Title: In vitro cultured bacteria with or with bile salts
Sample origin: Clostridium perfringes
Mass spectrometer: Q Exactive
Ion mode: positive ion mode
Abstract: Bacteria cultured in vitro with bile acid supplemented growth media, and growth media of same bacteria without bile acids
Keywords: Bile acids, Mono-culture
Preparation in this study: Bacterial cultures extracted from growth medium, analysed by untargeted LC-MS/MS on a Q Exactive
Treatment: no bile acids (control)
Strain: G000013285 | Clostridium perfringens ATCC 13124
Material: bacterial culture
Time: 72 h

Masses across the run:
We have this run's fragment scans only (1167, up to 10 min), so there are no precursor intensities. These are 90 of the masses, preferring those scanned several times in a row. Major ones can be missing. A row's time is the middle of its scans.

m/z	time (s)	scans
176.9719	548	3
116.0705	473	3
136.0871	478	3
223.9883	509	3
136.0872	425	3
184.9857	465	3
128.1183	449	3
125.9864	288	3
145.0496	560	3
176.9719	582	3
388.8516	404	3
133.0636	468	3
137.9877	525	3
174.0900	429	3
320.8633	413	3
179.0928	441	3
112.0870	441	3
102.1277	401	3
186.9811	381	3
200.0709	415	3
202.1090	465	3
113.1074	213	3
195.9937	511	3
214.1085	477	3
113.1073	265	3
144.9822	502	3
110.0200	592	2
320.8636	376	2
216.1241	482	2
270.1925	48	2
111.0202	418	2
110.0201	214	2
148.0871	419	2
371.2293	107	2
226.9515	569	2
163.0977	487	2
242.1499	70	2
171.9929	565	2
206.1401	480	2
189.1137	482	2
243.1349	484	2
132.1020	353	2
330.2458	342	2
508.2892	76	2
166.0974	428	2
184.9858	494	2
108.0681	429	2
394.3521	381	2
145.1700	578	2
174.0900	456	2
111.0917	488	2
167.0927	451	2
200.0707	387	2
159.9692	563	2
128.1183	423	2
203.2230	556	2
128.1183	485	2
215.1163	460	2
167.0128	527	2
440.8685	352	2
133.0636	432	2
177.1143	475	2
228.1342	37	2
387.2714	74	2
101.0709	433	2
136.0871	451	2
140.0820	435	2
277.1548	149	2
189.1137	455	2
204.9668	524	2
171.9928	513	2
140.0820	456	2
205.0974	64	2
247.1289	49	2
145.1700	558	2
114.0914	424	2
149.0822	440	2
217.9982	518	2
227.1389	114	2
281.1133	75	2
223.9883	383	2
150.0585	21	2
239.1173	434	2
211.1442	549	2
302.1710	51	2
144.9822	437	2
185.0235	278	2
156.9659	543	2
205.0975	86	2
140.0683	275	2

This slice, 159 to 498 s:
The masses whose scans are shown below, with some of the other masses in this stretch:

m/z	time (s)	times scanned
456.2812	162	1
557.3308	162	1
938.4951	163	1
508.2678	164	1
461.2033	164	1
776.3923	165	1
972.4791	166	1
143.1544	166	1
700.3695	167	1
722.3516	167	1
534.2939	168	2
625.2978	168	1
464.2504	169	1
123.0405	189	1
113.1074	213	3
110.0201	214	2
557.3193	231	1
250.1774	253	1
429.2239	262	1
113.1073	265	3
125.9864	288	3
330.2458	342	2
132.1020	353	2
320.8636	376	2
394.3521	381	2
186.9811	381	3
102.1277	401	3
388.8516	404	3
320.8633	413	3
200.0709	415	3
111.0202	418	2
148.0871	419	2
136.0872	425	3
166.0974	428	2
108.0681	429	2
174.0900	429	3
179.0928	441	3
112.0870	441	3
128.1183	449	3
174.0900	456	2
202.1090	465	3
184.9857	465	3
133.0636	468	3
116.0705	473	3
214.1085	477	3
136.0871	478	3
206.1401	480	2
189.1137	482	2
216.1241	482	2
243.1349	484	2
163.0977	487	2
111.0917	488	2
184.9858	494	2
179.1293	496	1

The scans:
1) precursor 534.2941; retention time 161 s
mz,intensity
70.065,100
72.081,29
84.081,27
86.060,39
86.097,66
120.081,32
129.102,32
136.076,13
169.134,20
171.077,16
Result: Likely formula C26H39N5O7 ([M+H]+, ion C26H40N5O7+). A better scan would help confirm this. (p = 0.84).
Assigned peaks:
- 70.065 C4H8N+
- 72.081 C4H10N+
- 84.081 C5H10N+
- 86.060 C4H8NO+
- 86.097 C5H12N+
- 120.081 C8H10N+
- 129.102 C6H13N2O+
- 136.076 C8H10NO+
- 169.134 C9H17N2O+
- 171.077 C7H11N2O3+
Structure candidates for C26H39N5O7 [M+H]+, most likely first:
- CC(C)C(NC(=O)C(NC(=O)C1CCCN1C(=O)C(Cc1ccc(O)cc1)NC(=O)CN)C(C)C)C(=O)O (in silico) (0.15)
- something else (0.85)

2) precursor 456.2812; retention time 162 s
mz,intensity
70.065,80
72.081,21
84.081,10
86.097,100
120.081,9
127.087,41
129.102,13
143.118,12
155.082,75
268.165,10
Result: Likely formula C21H37N5O6 ([M+H]+, ion C21H38N5O6+). (p = 0.80).
Assigned peaks:
- 70.065 C4H8N+
- 72.081 C4H10N+
- 84.081 C5H10N+
- 86.097 C5H12N+
- 120.081 C8H10N+
- 127.087 C6H11N2O+
- 129.102 C6H13N2O+
- 143.118 C7H15N2O+
- 155.082 C7H11N2O2+
- 268.165 C13H22N3O3+ loss of C8H16N2O3

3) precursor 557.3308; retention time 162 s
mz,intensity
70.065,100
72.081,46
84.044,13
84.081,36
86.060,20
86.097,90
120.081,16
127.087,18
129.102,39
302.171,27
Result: Best ion formula, uncertain: C25H45N6O8+. A better scan would help confirm this. (p = 0.70).
Assigned peaks:
- 70.065 C4H8N+
- 72.081 C4H10N+
- 84.044 C4H6NO+
- 84.081 C5H10N+
- 86.060 C4H8NO+
- 86.097 C5H12N+
- 120.081 C8H10N+
- 127.087 C6H11N2O+
- 129.102 C6H13N2O+
- 302.171 C13H24N3O5+

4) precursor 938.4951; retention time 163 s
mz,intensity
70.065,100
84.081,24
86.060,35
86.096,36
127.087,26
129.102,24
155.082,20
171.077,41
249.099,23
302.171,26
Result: By mass alone: 171.077 C7H11N2O3+, 155.082 C7H11N2O2+, 129.102 C6H13N2O+, 127.087 C6H11N2O+, 86.096 C5H12N+, 86.060 C4H8NO+, 84.081 C5H10N+, 70.065 C4H8N+. Often a marker: 86.096 (leucine or isoleucine immonium), 84.081 (lysine or pipecolate immonium), 70.065 (proline immonium); isomers are possible.

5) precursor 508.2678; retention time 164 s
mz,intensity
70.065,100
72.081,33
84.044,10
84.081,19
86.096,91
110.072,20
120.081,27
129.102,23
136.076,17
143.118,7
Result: By mass alone: 143.118 C7H15N2O+, 136.076 C8H10NO+, 129.102 C6H13N2O+, 120.081 C8H10N+, 86.096 C5H12N+, 84.081 C5H10N+, 84.044 C4H6NO+, 72.081 C4H10N+, 70.065 C4H8N+. Often a marker: 136.076 (tyrosine immonium), 120.081 (phenylalanine immonium), 86.096 (leucine or isoleucine immonium); isomers are possible.

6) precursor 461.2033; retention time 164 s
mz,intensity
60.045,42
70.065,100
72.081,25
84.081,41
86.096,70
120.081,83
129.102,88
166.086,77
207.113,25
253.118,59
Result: Likely formula C22H28N4O7 ([M+H]+, ion C22H29N4O7+). (p = 0.77).
Assigned peaks:
- 60.045 C2H6NO+
- 70.065 C4H8N+
- 72.081 C4H10N+
- 84.081 C5H10N+
- 86.096 C5H12N+
- 120.081 C8H10N+
- 129.102 C6H13N2O+
- 166.086 C9H12NO2+
- 207.113 C11H15N2O2+
- 253.118 C12H17N2O4+

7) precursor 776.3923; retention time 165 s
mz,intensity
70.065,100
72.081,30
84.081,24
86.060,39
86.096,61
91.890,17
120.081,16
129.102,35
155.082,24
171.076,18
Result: By mass alone: 171.076 C7H11N2O3+, 155.082 C7H11N2O2+, 129.102 C6H13N2O+, 120.081 C8H10N+, 86.096 C5H12N+, 86.060 C4H8NO+, 84.081 C5H10N+, 72.081 C4H10N+, 70.065 C4H8N+. Often a marker: 120.081 (phenylalanine immonium), 86.096 (leucine or isoleucine immonium), 84.081 (lysine or pipecolate immonium); isomers are possible.

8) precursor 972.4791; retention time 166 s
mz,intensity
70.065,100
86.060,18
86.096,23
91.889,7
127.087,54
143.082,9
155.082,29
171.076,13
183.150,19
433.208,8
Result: Best ion formula, uncertain: C44H66N11O14+. (p = 0.57). Class: Polypeptides.
Assigned peaks:
- 70.065 C4H8N+
- 86.060 C4H8NO+
- 86.096 C5H12N+
- 127.087 C6H11N2O+
- 143.082 C6H11N2O2+
- 155.082 C7H11N2O2+
- 171.076 C7H11N2O3+
- 183.150 C10H19N2O+

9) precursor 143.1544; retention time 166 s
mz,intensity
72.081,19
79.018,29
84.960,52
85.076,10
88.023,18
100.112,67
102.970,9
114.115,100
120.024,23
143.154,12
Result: Likely formula C8H18N2 ([M+H]+, ion C8H19N2+). (p = 0.73).
Assigned peaks:
- 72.081 C4H10N+ loss of C4H9N
- 85.076 C4H9N2+ loss of C4H10
- 100.112 C6H14N+ loss of C2H5N
- 143.154 precursor

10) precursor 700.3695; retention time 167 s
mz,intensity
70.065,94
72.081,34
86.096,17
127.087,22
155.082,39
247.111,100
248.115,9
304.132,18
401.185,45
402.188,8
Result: Likely formula C31H53N7O9S ([M+H]+, ion C31H54N7O9S+). (p = 0.73).
Assigned peaks:
- 70.065 C4H8N+
- 72.081 C4H10N+
- 86.096 C5H12N+
- 127.087 C6H11N2O+
- 155.082 C7H11N2O2+
Structure candidates for C31H53N7O9S [M+H]+, most likely first:
- CSCCC(NC(=O)C1CCCN1C(=O)CNC(=O)C1CCCN1C(=O)C(NC(=O)C(NC(=O)C(N)C(C)C)C(C)O)C(C)C)C(=O)O (in silico) (0.16)
- something else (0.84)

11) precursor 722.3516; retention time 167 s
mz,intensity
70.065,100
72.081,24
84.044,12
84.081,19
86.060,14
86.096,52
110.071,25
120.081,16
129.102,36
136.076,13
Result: Comes out with scan 10, and together they fit one molecule, C31H53N7O9S, as [M+H]+ there and [M+Na]+ here. So this ion is probably C31H53N7NaO9S+.
Assigned peaks:
- 70.065 C4H8N+
- 72.081 C4H10N+
- 84.044 C4H6NO+
- 84.081 C5H10N+
- 86.060 C4H8NO+
- 86.096 C5H12N+
- 110.071 C5H8N3+
- 120.081 C8H10N+
- 129.102 C6H13N2O+
- 136.076 C8H10NO+

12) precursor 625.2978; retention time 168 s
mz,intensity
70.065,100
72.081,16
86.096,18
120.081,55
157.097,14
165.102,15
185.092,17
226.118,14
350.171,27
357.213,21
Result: Tentatively NC(=O)CCC(NC(=O)C(N)Cc1ccccc1)C(=O)N1CCCC1C(=O)NC(CO)C(=O)NC(Cc1ccccc1)C(=O)O or a related isomer (C31H40N6O8, [M+H]+). (p = 0.58). Class: Carboxylic acids and derivatives.
Assigned peaks:
- 70.065 C4H8N+
- 72.081 C4H10N+
- 86.096 C5H12N+
- 120.081 C8H10N+
- 157.097 C7H13N2O2+
- 165.102 C9H13N2O+
- 185.092 C8H13N2O3+
- 226.118 C10H16N3O3+
- 350.171 C17H24N3O5+
- 357.213 C16H29N4O5+

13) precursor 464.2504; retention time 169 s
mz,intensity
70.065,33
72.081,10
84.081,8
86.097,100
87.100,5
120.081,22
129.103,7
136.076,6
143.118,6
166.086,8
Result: Best ion formula, uncertain: C22H34N5O6+. Another ion of the same compound would help confirm this. (p = 0.59).
Assigned peaks:
- 70.065 C4H8N+
- 72.081 C4H10N+
- 84.081 C5H10N+
- 86.097 C5H12N+
- 120.081 C8H10N+
- 129.103 C6H13N2O+
- 136.076 C8H10NO+
- 143.118 C7H15N2O+
- 166.086 C9H12NO2+

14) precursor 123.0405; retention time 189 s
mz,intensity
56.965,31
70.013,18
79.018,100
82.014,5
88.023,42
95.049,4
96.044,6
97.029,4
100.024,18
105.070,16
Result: Unassigned.

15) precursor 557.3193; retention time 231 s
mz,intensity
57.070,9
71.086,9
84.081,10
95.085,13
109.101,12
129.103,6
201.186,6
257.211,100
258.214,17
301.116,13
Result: By mass alone: 129.103 C6H13N2O+, 109.101 C8H13+, 95.085 C7H11+, 84.081 C5H10N+, 71.086 C5H11+, 57.070 C4H9+. Candidate ion formulas, none certain: C29H46N2NaO7+ 0.11.

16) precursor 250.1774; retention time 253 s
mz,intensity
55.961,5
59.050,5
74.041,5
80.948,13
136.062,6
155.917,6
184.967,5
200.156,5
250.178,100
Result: Composition C13H25NNaO2+; not identified further. Another ion of the same compound would help confirm this.

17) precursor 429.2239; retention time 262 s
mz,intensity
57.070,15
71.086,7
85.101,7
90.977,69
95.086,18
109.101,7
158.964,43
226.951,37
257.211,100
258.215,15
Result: By mass alone: 109.101 C8H13+, 95.086 C7H11+, 85.101 C6H13+, 71.086 C5H11+, 57.070 C4H9+.

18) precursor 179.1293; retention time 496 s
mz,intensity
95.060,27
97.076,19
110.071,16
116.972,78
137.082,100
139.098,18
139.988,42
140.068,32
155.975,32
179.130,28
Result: Best ion formula, uncertain: C9H15N4+. (p = 0.57).
Assigned peaks:
- 95.060 C5H7N2+ loss of C4H8N2
- 97.076 C5H9N2+ loss of C4H6N2
- 110.071 C5H8N3+ loss of C4H7N
- 137.082 C6H9N4+ loss of C3H6
- 139.098 C6H11N4+ loss of C3H4
- 179.130 precursor

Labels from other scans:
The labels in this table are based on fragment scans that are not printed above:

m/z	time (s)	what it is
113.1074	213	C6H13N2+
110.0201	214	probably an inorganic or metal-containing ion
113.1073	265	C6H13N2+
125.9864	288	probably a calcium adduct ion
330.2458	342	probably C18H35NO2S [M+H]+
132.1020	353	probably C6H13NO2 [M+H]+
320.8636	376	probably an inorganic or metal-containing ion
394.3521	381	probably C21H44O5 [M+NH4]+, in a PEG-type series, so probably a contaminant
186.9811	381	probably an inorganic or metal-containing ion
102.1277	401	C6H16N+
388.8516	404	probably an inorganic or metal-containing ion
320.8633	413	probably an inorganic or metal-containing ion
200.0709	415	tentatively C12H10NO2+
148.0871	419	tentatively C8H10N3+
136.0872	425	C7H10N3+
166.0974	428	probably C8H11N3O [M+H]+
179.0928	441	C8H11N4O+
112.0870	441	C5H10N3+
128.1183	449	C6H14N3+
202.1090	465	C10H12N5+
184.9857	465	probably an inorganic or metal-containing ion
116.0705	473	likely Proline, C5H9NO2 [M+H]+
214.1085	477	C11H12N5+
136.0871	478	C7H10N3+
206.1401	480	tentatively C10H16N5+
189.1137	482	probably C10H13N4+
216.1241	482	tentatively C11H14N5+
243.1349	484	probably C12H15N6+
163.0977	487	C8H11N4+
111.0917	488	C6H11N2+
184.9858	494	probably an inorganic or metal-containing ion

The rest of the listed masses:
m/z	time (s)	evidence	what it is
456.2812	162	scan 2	probably C21H37N5O6 [M+H]+
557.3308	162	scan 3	tentatively C25H45N6O8+
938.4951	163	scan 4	unknown
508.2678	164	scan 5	unknown
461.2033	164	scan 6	probably C22H28N4O7 [M+H]+
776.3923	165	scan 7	unknown
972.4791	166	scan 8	tentatively C44H66N11O14+
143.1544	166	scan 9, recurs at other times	probably C8H18N2 [M+H]+ (perhaps background, or a peak's tail)
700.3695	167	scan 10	probably C31H53N7O9S [M+H]+
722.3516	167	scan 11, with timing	probably [M+Na]+ of the molecule that gives 700.3695 (C31H53N7O9S)
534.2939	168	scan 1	probably C26H39N5O7 [M+H]+
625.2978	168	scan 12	tentatively NC(=O)CCC(NC(=O)C(N)Cc1ccccc1)C(=O)N1CCCC1C(=O)NC(CO)C(=O)NC(Cc1ccccc1)C(=O)O or an isomer, C31H40N6O8 [M+H]+
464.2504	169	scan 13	tentatively C22H34N5O6+
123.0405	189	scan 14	unknown
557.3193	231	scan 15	unknown
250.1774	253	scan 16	probably C13H25NNaO2+
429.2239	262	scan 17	unknown
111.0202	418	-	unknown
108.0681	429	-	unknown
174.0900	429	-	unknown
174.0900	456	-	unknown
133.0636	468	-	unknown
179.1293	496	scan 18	tentatively C9H15N4+

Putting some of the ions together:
- At 167 s, 2 masses probably come from one molecule, C31H53N7O9S: 700.3695 [M+H]+ and 722.3516 [M+Na]+.